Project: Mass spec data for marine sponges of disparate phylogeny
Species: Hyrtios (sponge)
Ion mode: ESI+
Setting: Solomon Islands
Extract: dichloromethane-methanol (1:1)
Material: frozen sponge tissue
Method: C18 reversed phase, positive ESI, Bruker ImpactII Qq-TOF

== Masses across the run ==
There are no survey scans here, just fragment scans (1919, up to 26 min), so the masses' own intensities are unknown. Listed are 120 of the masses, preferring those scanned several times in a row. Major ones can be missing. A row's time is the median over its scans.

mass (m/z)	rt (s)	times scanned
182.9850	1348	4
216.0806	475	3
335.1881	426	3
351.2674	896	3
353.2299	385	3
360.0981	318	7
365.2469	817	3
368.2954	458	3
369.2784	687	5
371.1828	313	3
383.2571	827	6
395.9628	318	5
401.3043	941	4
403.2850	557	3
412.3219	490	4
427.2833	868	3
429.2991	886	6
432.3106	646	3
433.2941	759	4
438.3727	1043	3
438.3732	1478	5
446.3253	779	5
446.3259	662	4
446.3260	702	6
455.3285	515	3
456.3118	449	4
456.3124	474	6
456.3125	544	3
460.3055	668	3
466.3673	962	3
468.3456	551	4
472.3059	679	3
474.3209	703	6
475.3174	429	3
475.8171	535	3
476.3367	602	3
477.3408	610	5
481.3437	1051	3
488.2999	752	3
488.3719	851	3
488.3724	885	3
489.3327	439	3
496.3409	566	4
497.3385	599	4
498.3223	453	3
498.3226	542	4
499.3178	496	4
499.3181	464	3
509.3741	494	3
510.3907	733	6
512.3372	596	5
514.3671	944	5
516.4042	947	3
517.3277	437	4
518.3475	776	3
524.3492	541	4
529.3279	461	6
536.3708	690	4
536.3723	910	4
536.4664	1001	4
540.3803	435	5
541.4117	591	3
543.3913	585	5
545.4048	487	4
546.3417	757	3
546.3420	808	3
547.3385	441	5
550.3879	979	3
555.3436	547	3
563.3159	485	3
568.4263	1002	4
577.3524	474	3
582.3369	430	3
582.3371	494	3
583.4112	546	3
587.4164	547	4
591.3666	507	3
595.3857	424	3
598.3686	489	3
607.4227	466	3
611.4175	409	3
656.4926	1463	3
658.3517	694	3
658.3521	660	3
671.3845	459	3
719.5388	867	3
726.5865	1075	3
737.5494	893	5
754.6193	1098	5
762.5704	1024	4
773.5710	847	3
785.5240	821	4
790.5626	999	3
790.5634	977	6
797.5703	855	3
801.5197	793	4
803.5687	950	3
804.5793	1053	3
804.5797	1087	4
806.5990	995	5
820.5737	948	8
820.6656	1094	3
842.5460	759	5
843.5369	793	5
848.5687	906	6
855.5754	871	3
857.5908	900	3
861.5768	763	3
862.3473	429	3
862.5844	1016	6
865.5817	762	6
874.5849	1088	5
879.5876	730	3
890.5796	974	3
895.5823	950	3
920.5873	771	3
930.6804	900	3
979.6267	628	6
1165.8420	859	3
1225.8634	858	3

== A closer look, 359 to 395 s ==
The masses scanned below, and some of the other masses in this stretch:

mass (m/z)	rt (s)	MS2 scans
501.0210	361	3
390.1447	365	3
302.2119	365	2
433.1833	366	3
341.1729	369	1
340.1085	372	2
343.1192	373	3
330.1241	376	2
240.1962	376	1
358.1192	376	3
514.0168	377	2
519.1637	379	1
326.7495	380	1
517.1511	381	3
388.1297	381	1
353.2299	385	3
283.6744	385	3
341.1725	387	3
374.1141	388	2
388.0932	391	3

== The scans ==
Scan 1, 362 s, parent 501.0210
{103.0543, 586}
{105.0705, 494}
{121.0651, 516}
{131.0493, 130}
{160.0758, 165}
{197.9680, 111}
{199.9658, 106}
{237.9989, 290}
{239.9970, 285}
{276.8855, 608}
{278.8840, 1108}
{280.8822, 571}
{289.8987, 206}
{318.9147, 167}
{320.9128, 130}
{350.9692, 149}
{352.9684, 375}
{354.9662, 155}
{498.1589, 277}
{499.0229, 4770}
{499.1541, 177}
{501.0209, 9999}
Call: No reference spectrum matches. Formula: undetermined. Small ions: 121.0651 C8H9O+, 105.0705 C8H9+, 103.0543 C8H7+.

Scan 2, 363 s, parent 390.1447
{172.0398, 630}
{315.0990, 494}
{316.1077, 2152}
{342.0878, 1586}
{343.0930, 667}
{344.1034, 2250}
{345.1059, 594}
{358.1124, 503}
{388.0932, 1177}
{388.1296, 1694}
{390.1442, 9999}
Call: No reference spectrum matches. Formula candidates: C22H20N3O4+, score 0.54. The first would be C22H19N3O4 as [M+H]+. Assuming C22H20N3O4+: peaks explained: 316.1077 C19H14N3O2+, 172.0398 C10H6NO2+. Mass differences fit C2H6O to 344.1034.

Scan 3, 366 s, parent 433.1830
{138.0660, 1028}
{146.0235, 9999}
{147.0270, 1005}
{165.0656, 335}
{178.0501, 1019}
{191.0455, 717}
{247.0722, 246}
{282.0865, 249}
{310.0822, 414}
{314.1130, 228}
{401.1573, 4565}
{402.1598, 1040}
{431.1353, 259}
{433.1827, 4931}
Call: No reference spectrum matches. Formula: undetermined. Mass differences fit CH4O to 401.1573.

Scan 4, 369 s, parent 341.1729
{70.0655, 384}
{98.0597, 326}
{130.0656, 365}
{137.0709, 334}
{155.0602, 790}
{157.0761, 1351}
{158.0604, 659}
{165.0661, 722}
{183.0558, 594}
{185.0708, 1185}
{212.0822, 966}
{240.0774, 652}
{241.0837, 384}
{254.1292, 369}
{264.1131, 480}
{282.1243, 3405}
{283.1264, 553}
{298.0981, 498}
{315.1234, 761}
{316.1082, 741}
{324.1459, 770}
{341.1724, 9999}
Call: C17H21N6O2+; most likely C17H20N6O2 as [M+H]+. No structure assigned.
Structure candidates for C17H20N6O2 [M+H]+, most likely first:
- N=C(N)NCCCC1NC(=O)C(=Cc2c[nH]c3ccccc23)NC1=O (in silico), p=22%
- none of these, p=78%
Annotated peaks:
- m/z 70.0655 C4H8N+
- m/z 98.0597 C5H8NO+
- m/z 130.0656 C9H8N+
- m/z 137.0709 C7H9N2O+
- m/z 155.0602 C10H7N2+ (C7H14N4O2 lost)
- m/z 157.0761 C10H9N2+ (C7H12N4O2 lost)
- m/z 158.0604 C10H8NO+ (C7H13N5O lost)
- m/z 165.0661 C8H9N2O2+ (C9H12N4 lost)
- m/z 183.0558 C11H7N2O+ (C6H14N4O lost)
- m/z 185.0708 C11H9N2O+ (C6H12N4O lost)
- m/z 212.0822 C12H10N3O+ (C5H11N3O lost)
- m/z 240.0774 C13H10N3O2+ (C4H11N3 lost)
- m/z 254.1292 C15H16N3O+ (C2H5N3O lost)
- m/z 264.1131 C16H14N3O+ (CH7N3O lost)
- m/z 282.1243 C16H16N3O2+ (CH5N3 lost)
- m/z 324.1459 C17H18N5O2+ (NH3 lost)
- m/z 341.1724 C17H21N6O2+ (precursor)

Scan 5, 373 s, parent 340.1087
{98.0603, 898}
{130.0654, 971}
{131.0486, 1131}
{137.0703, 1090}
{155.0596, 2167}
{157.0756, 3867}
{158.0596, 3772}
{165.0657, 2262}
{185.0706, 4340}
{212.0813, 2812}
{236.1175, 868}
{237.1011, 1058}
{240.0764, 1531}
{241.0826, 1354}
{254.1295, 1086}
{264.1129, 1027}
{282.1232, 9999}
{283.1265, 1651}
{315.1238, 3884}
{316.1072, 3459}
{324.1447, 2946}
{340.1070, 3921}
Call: Ion formula probably C21H14N3O2+. This ion alone may not settle the call.

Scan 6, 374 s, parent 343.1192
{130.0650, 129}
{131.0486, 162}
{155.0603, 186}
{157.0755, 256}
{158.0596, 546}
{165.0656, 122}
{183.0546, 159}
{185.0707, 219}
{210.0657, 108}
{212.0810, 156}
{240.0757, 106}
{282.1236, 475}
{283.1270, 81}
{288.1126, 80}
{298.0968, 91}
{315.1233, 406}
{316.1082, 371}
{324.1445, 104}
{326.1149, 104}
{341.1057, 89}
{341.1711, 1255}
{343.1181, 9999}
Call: Ion formula probably C20H15N4O2+. Likely class: Indoles and derivatives.
Annotated peaks:
- m/z 130.0650 C9H8N+
- m/z 131.0486 C9H7O+
- m/z 155.0603 C10H7N2+ (C10H8N2O2 lost)
- m/z 157.0755 C10H9N2+ (C10H6N2O2 lost)
- m/z 158.0596 C10H8NO+ (C10H7N3O lost)
- m/z 165.0656 C8H9N2O2+ (C12H6N2 lost)
- m/z 183.0546 C11H7N2O+ (C9H8N2O lost)
- m/z 185.0707 C11H9N2O+ (C9H6N2O lost)
- m/z 210.0657 C12H8N3O+ (C8H7NO lost)
- m/z 212.0810 C12H10N3O+ (C8H5NO lost)
- m/z 240.0757 C13H10N3O2+ (C7H5N lost)
- m/z 288.1126 C18H14N3O+ (C2HNO lost)
- m/z 298.0968 C19H12N3O+ (CH3NO lost)
- m/z 315.1233 C19H15N4O+ (CO lost)
- m/z 316.1082 C19H14N3O2+ (HCN lost)
- m/z 343.1181 C20H15N4O2+ (precursor)

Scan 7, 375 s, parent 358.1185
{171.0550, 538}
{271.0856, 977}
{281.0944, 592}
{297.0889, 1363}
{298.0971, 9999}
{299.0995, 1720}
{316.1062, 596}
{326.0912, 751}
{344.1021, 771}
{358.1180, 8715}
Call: C21H16N3O3+; most likely C21H15N3O3 as [M+H]+. No structure assigned. Likely class: Harmala alkaloids.
Annotated peaks:
- m/z 171.0550 C10H7N2O+ (C11H9NO2 lost)
- m/z 271.0856 C18H11N2O+ (C3H5NO2 lost)
- m/z 298.0971 C19H12N3O+ (C2H4O2 lost)
- m/z 316.1062 C19H14N3O2+ (C2H2O lost)
- m/z 326.0912 C20H12N3O2+ (CH4O lost)
- m/z 344.1021 C20H14N3O3+ (CH2 lost)
- m/z 358.1180 C21H16N3O3+ (precursor)

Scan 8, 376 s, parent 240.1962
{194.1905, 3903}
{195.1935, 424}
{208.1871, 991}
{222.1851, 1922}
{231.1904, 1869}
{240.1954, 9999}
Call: Ion formula probably C14H26NO2+.
Annotated peaks:
- m/z 194.1905 C13H24N+ (CH2O2 lost)
- m/z 222.1851 C14H24NO+ (H2O lost)
- m/z 240.1954 C14H26NO2+ (precursor)

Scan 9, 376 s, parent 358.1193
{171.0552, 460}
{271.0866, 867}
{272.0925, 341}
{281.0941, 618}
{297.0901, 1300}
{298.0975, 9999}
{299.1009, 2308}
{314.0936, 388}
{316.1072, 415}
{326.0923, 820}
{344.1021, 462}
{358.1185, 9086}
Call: C21H16N3O3+; most likely C21H15N3O3 as [M+H]+. No structure assigned. Likely class: Harmala alkaloids.
Annotated peaks:
- m/z 171.0552 C10H7N2O+ (C11H9NO2 lost)
- m/z 271.0866 C18H11N2O+ (C3H5NO2 lost)
- m/z 298.0975 C19H12N3O+ (C2H4O2 lost)
- m/z 316.1072 C19H14N3O2+ (C2H2O lost)
- m/z 326.0923 C20H12N3O2+ (CH4O lost)
- m/z 344.1021 C20H14N3O3+ (CH2 lost)
- m/z 358.1185 C21H16N3O3+ (precursor)

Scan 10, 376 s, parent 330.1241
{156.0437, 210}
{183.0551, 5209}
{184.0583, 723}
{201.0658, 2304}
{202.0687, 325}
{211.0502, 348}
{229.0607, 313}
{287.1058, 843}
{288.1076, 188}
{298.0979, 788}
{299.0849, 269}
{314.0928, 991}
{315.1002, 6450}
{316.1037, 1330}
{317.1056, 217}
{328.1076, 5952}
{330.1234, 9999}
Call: C20H16N3O2+; most likely C20H15N3O2 as [M+H]+. No structure assigned.
Annotated peaks:
- m/z 183.0551 C11H7N2O+ (C9H9NO lost)
- m/z 201.0658 C11H9N2O2+ (C9H7N lost)
- m/z 211.0502 C12H7N2O2+ (C8H9N lost)
- m/z 298.0979 C19H12N3O+ (CH4O lost)
- m/z 314.0928 C19H12N3O2+ (CH4 lost)
- m/z 315.1002 C19H13N3O2+•
- m/z 330.1234 C20H16N3O2+ (precursor)

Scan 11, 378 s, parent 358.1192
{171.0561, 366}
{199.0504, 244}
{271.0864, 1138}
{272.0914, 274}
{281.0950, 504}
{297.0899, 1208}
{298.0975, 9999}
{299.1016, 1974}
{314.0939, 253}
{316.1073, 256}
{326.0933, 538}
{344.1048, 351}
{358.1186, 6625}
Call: C21H16N3O3+; most likely C21H15N3O3 as [M+H]+. No structure assigned.
Annotated peaks:
- m/z 271.0864 C18H11N2O+ (C3H5NO2 lost)
- m/z 298.0975 C19H12N3O+ (C2H4O2 lost)
- m/z 326.0933 C20H12N3O2+ (CH4O lost)
- m/z 358.1186 C21H16N3O3+ (precursor)

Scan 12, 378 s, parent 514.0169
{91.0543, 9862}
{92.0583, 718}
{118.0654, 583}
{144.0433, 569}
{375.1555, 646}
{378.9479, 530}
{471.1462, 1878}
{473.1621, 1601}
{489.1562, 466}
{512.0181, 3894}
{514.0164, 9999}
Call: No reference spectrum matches. Formula: undetermined. Small ions: 118.0654 C8H8N+, 91.0543 C7H7+.

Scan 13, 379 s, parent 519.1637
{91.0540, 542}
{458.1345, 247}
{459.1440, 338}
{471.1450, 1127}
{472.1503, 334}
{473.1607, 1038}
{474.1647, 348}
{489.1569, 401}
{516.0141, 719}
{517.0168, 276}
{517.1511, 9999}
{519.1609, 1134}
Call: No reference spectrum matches. Formula candidates: C24H32NaO9S+, score 0.20. Small ions: 91.0540 C7H7+.

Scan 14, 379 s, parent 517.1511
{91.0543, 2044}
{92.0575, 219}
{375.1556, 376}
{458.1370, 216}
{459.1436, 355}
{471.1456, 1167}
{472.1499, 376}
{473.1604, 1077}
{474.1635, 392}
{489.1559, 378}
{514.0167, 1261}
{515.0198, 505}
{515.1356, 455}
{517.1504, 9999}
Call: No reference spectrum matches. Formula: undetermined. Mass differences fit CO to 489.1559, CO2 to 473.1604, CH2O2 to 471.1456. Small ions: 91.0543 C7H7+.

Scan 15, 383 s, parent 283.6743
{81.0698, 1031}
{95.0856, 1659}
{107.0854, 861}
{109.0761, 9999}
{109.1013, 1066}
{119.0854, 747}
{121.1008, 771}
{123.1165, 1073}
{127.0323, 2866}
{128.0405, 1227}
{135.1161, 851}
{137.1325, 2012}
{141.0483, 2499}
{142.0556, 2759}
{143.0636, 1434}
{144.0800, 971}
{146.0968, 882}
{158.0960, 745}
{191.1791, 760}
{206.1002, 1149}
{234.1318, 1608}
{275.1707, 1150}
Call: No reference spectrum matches. Formula: undetermined. Small ions: 81.0698 C6H9+.

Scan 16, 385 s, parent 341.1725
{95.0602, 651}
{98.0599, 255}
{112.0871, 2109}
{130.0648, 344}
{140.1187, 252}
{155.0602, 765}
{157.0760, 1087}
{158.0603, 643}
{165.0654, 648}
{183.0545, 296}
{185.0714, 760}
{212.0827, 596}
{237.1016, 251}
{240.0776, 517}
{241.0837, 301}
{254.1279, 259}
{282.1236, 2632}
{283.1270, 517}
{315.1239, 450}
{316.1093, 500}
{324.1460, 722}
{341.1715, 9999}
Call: C17H21N6O2+; most likely C17H20N6O2 as [M+H]+. No structure assigned.
Structure candidates for C17H20N6O2 [M+H]+, most likely first:
- N=C(N)NCCCC1NC(=O)C(=Cc2c[nH]c3ccccc23)NC1=O (in silico), p=22%
- none of these, p=78%
Annotated peaks:
- m/z 95.0602 C5H7N2+
- m/z 98.0599 C5H8NO+
- m/z 112.0871 C5H10N3+
- m/z 130.0648 C9H8N+
- m/z 140.1187 C7H14N3+
- m/z 155.0602 C10H7N2+ (C7H14N4O2 lost)
- m/z 157.0760 C10H9N2+ (C7H12N4O2 lost)
- m/z 158.0603 C10H8NO+ (C7H13N5O lost)
- m/z 165.0654 C8H9N2O2+ (C9H12N4 lost)
- m/z 183.0545 C11H7N2O+ (C6H14N4O lost)
- m/z 185.0714 C11H9N2O+ (C6H12N4O lost)
- m/z 237.1016 C15H13N2O+ (C2H8N4O lost)
- m/z 254.1279 C15H16N3O+ (C2H5N3O lost)
- m/z 282.1236 C16H16N3O2+ (CH5N3 lost)
- m/z 324.1460 C17H18N5O2+ (NH3 lost)
- m/z 341.1715 C17H21N6O2+ (precursor)

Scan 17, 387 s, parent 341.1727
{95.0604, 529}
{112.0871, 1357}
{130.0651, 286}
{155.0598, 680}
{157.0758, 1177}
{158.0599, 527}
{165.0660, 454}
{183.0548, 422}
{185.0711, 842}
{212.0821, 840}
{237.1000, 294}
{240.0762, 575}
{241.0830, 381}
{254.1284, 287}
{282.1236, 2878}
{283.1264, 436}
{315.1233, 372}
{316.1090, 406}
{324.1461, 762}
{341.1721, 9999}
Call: C17H21N6O2+; most likely C17H20N6O2 as [M+H]+. No structure assigned.
Structure candidates for C17H20N6O2 [M+H]+, most likely first:
- N=C(N)NCCCC1NC(=O)C(=Cc2c[nH]c3ccccc23)NC1=O (in silico), p=22%
- none of these, p=78%
Annotated peaks:
- m/z 95.0604 C5H7N2+
- m/z 112.0871 C5H10N3+
- m/z 130.0651 C9H8N+
- m/z 155.0598 C10H7N2+ (C7H14N4O2 lost)
- m/z 157.0758 C10H9N2+ (C7H12N4O2 lost)
- m/z 158.0599 C10H8NO+ (C7H13N5O lost)
- m/z 165.0660 C8H9N2O2+ (C9H12N4 lost)
- m/z 183.0548 C11H7N2O+ (C6H14N4O lost)
- m/z 185.0711 C11H9N2O+ (C6H12N4O lost)
- m/z 212.0821 C12H10N3O+ (C5H11N3O lost)
- m/z 237.1000 C13H11N5+•
- m/z 240.0762 C13H10N3O2+ (C4H11N3 lost)
- m/z 241.0830 C11H9N6O+ (C6H12O lost)
- m/z 254.1284 C15H16N3O+ (C2H5N3O lost)
- m/z 282.1236 C16H16N3O2+ (CH5N3 lost)
- m/z 324.1461 C17H18N5O2+ (NH3 lost)
- m/z 341.1721 C17H21N6O2+ (precursor)

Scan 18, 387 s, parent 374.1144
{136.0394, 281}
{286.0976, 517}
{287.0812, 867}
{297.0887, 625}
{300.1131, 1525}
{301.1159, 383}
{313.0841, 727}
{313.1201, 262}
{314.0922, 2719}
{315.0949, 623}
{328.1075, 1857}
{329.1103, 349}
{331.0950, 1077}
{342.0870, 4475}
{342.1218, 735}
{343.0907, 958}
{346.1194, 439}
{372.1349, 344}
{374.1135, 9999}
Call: Ion formula probably C21H16N3O4+.
Annotated peaks:
- m/z 136.0394 C7H6NO2+
- m/z 286.0976 C18H12N3O+ (C3H4O3 lost)
- m/z 287.0812 C18H11N2O2+ (C3H5NO2 lost)
- m/z 300.1131 C19H14N3O+ (C2H2O3 lost)
- m/z 314.0922 C19H12N3O2+ (C2H4O2 lost)
- m/z 328.1075 C20H14N3O2+ (CH2O2 lost)
- m/z 342.0870 C20H12N3O3+ (CH4O lost)
- m/z 346.1194 C20H16N3O3+ (CO lost)
- m/z 374.1135 C21H16N3O4+ (precursor)

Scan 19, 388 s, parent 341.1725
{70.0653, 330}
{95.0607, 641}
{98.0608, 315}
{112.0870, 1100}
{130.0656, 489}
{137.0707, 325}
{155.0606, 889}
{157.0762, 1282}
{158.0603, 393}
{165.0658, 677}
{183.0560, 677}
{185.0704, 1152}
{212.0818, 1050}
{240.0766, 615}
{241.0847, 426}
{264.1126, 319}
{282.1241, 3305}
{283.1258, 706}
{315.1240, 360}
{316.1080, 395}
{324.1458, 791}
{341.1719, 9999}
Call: C17H21N6O2+; most likely C17H20N6O2 as [M+H]+. No structure assigned.
Structure candidates for C17H20N6O2 [M+H]+, most likely first:
- N=C(N)NCCCC1NC(=O)C(=Cc2c[nH]c3ccccc23)NC1=O (in silico), p=22%
- none of these, p=78%
Annotated peaks:
- m/z 70.0653 C4H8N+
- m/z 95.0607 C5H7N2+
- m/z 98.0608 C5H8NO+
- m/z 112.0870 C5H10N3+
- m/z 130.0656 C9H8N+
- m/z 137.0707 C7H9N2O+
- m/z 155.0606 C10H7N2+ (C7H14N4O2 lost)
- m/z 157.0762 C10H9N2+ (C7H12N4O2 lost)
- m/z 158.0603 C10H8NO+ (C7H13N5O lost)
- m/z 165.0658 C8H9N2O2+ (C9H12N4 lost)
- m/z 185.0704 C11H9N2O+ (C6H12N4O lost)
- m/z 212.0818 C12H10N3O+ (C5H11N3O lost)
- m/z 240.0766 C13H10N3O2+ (C4H11N3 lost)
- m/z 241.0847 C13H11N3O2+•
- m/z 264.1126 C16H14N3O+ (CH7N3O lost)
- m/z 282.1241 C16H16N3O2+ (CH5N3 lost)
- m/z 324.1458 C17H18N5O2+ (NH3 lost)
- m/z 341.1719 C17H21N6O2+ (precursor)

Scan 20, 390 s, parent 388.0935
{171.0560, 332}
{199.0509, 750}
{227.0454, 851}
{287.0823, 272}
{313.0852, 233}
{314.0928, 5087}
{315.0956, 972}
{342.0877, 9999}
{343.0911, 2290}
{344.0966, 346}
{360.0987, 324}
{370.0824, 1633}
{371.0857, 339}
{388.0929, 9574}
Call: C21H14N3O5+; most likely C21H13N3O5 as [M+H]+. No structure assigned.
Structure candidates for C21H13N3O5 [M+H]+, most likely first:
- O=C(O)c1cc2c([nH]c3ccc(O)cc32)c(C(=O)c2c[nH]c3ccc(O)cc23)n1 (in silico), p=10%
- Hyrtioerectine a, O=C(O)C(=O)c1c(-c2c[nH]c3cc(O)ccc23)ncc2[nH]c3ccc(O)cc3c12, p=5%
- O=C(O)C(=O)c1c(-c2cc3ccc(O)cc3[nH]2)ncc2[nH]c3ccc(O)cc3c12, p=4%
- none of these, p=81%
Annotated peaks:
- m/z 199.0509 C11H7N2O2+ (C10H7NO3 lost)
- m/z 227.0454 C12H7N2O3+ (C9H7NO2 lost)
- m/z 342.0877 C20H12N3O3+ (CH2O2 lost)
- m/z 370.0824 C21H12N3O4+ (H2O lost)
- m/z 388.0929 C21H14N3O5+ (precursor)

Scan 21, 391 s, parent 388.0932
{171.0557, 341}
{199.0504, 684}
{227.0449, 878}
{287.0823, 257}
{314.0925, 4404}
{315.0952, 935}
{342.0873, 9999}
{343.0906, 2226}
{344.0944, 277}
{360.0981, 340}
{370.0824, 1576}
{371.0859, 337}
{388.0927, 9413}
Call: C21H14N3O5+; most likely C21H13N3O5 as [M+H]+. No structure assigned.
Structure candidates for C21H13N3O5 [M+H]+, most likely first:
- O=C(O)c1cc2c([nH]c3ccc(O)cc32)c(C(=O)c2c[nH]c3ccc(O)cc23)n1 (in silico), p=10%
- Hyrtioerectine a, O=C(O)C(=O)c1c(-c2c[nH]c3cc(O)ccc23)ncc2[nH]c3ccc(O)cc3c12, p=5%
- O=C(O)C(=O)c1c(-c2cc3ccc(O)cc3[nH]2)ncc2[nH]c3ccc(O)cc3c12, p=4%
- none of these, p=81%
Annotated peaks:
- m/z 199.0504 C11H7N2O2+ (C10H7NO3 lost)
- m/z 227.0449 C12H7N2O3+ (C9H7NO2 lost)
- m/z 314.0925 C19H12N3O2+ (C2H2O3 lost)
- m/z 342.0873 C20H12N3O3+ (CH2O2 lost)
- m/z 370.0824 C21H12N3O4+ (H2O lost)
- m/z 388.0927 C21H14N3O5+ (precursor)

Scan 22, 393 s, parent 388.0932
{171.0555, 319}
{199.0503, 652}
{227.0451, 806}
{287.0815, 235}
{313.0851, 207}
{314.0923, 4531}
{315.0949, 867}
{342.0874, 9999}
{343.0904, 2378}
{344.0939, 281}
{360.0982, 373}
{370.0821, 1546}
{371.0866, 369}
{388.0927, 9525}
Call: C21H14N3O5+; most likely C21H13N3O5 as [M+H]+. No structure assigned.
Structure candidates for C21H13N3O5 [M+H]+, most likely first:
- O=C(O)c1cc2c([nH]c3ccc(O)cc32)c(C(=O)c2c[nH]c3ccc(O)cc23)n1 (in silico), p=10%
- Hyrtioerectine a, O=C(O)C(=O)c1c(-c2c[nH]c3cc(O)ccc23)ncc2[nH]c3ccc(O)cc3c12, p=5%
- O=C(O)C(=O)c1c(-c2cc3ccc(O)cc3[nH]2)ncc2[nH]c3ccc(O)cc3c12, p=4%
- none of these, p=81%
Annotated peaks:
- m/z 199.0503 C11H7N2O2+ (C10H7NO3 lost)
- m/z 227.0451 C12H7N2O3+ (C9H7NO2 lost)
- m/z 314.0923 C19H12N3O2+ (C2H2O3 lost)
- m/z 342.0874 C20H12N3O3+ (CH2O2 lost)
- m/z 370.0821 C21H12N3O4+ (H2O lost)
- m/z 388.0927 C21H14N3O5+ (precursor)

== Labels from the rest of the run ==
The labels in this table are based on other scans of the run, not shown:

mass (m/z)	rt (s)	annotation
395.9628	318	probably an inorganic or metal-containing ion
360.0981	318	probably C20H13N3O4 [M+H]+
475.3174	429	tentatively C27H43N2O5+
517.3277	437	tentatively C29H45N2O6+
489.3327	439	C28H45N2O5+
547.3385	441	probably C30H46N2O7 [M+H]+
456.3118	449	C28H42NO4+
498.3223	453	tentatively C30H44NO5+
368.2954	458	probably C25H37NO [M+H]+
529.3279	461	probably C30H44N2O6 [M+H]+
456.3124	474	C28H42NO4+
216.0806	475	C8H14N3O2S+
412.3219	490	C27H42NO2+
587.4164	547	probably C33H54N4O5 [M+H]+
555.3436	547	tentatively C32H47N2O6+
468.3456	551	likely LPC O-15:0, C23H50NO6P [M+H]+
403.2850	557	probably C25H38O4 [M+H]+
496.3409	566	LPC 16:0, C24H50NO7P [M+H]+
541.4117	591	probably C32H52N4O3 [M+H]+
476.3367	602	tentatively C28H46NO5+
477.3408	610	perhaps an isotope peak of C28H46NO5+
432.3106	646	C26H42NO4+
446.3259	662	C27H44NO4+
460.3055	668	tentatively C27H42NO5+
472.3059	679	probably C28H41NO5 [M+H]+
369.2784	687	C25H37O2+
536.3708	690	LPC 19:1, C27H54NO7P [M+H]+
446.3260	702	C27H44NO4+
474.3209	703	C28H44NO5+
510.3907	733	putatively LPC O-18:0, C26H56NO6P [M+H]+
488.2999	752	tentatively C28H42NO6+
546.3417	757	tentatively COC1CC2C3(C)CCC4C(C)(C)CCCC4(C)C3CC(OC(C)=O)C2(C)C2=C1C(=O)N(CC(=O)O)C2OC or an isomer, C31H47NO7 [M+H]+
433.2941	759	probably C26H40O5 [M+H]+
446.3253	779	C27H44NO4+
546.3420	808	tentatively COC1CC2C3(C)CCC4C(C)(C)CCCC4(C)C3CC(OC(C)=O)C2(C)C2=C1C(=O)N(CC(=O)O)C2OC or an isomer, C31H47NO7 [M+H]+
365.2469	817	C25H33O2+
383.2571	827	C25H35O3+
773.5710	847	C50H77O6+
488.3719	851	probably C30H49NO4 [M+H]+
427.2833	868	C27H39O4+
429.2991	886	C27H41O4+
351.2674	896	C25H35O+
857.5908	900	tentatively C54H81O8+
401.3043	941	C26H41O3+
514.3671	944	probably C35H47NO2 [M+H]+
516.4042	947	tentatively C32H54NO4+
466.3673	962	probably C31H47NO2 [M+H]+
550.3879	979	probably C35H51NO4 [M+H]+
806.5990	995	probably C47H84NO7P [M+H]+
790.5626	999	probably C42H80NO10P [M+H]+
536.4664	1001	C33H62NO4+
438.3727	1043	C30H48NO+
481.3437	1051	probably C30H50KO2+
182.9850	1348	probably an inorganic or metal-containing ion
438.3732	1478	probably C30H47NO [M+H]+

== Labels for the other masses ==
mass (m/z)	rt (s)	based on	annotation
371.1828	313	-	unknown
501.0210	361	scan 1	unknown
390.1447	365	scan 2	unknown
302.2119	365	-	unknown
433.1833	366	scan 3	unknown
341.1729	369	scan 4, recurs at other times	probably C17H20N6O2 [M+H]+ (perhaps background, or a peak's tail)
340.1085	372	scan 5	tentatively C21H14N3O2+
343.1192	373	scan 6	tentatively C20H15N4O2+
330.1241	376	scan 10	probably C20H15N3O2 [M+H]+
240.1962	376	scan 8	tentatively C14H26NO2+
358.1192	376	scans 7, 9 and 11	probably C21H15N3O3 [M+H]+
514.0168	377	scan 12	unknown
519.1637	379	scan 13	unknown
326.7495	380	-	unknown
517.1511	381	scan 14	unknown
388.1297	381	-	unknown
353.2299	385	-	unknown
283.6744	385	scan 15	unknown
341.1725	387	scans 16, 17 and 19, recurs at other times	probably C17H20N6O2 [M+H]+ (perhaps background, or a peak's tail)
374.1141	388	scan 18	tentatively C21H16N3O4+
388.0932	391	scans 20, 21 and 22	probably C21H13N3O5 [M+H]+
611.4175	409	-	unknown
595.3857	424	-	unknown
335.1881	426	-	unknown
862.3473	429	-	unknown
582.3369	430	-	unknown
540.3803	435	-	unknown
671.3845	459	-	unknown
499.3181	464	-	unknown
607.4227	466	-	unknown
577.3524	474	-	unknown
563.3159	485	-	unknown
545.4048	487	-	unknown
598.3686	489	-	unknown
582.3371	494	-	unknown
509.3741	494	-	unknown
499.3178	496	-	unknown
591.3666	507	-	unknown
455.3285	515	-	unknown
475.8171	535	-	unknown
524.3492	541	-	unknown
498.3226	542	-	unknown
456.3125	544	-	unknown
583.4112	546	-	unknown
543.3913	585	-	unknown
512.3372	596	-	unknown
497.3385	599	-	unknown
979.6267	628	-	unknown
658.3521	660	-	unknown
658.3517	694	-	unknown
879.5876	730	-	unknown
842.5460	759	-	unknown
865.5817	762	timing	probably [2M+H]+ of the molecule that gives 433.2941 (C26H40O5)
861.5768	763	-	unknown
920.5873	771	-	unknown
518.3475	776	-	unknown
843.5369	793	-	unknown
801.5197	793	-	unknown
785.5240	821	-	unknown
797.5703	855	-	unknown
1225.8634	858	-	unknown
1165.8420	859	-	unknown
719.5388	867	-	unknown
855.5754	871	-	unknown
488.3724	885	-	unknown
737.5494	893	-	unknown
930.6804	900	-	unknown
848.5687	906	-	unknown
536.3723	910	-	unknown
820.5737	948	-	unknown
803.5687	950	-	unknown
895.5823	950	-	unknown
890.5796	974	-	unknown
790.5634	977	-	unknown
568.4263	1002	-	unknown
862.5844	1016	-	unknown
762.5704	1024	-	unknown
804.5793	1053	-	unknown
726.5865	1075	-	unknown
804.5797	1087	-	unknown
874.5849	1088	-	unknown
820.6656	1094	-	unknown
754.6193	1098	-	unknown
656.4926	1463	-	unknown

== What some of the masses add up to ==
- At 759 s, 2 masses probably come from one molecule, C26H40O5: 433.2941 [M+H]+ and 865.5817 [2M+H]+.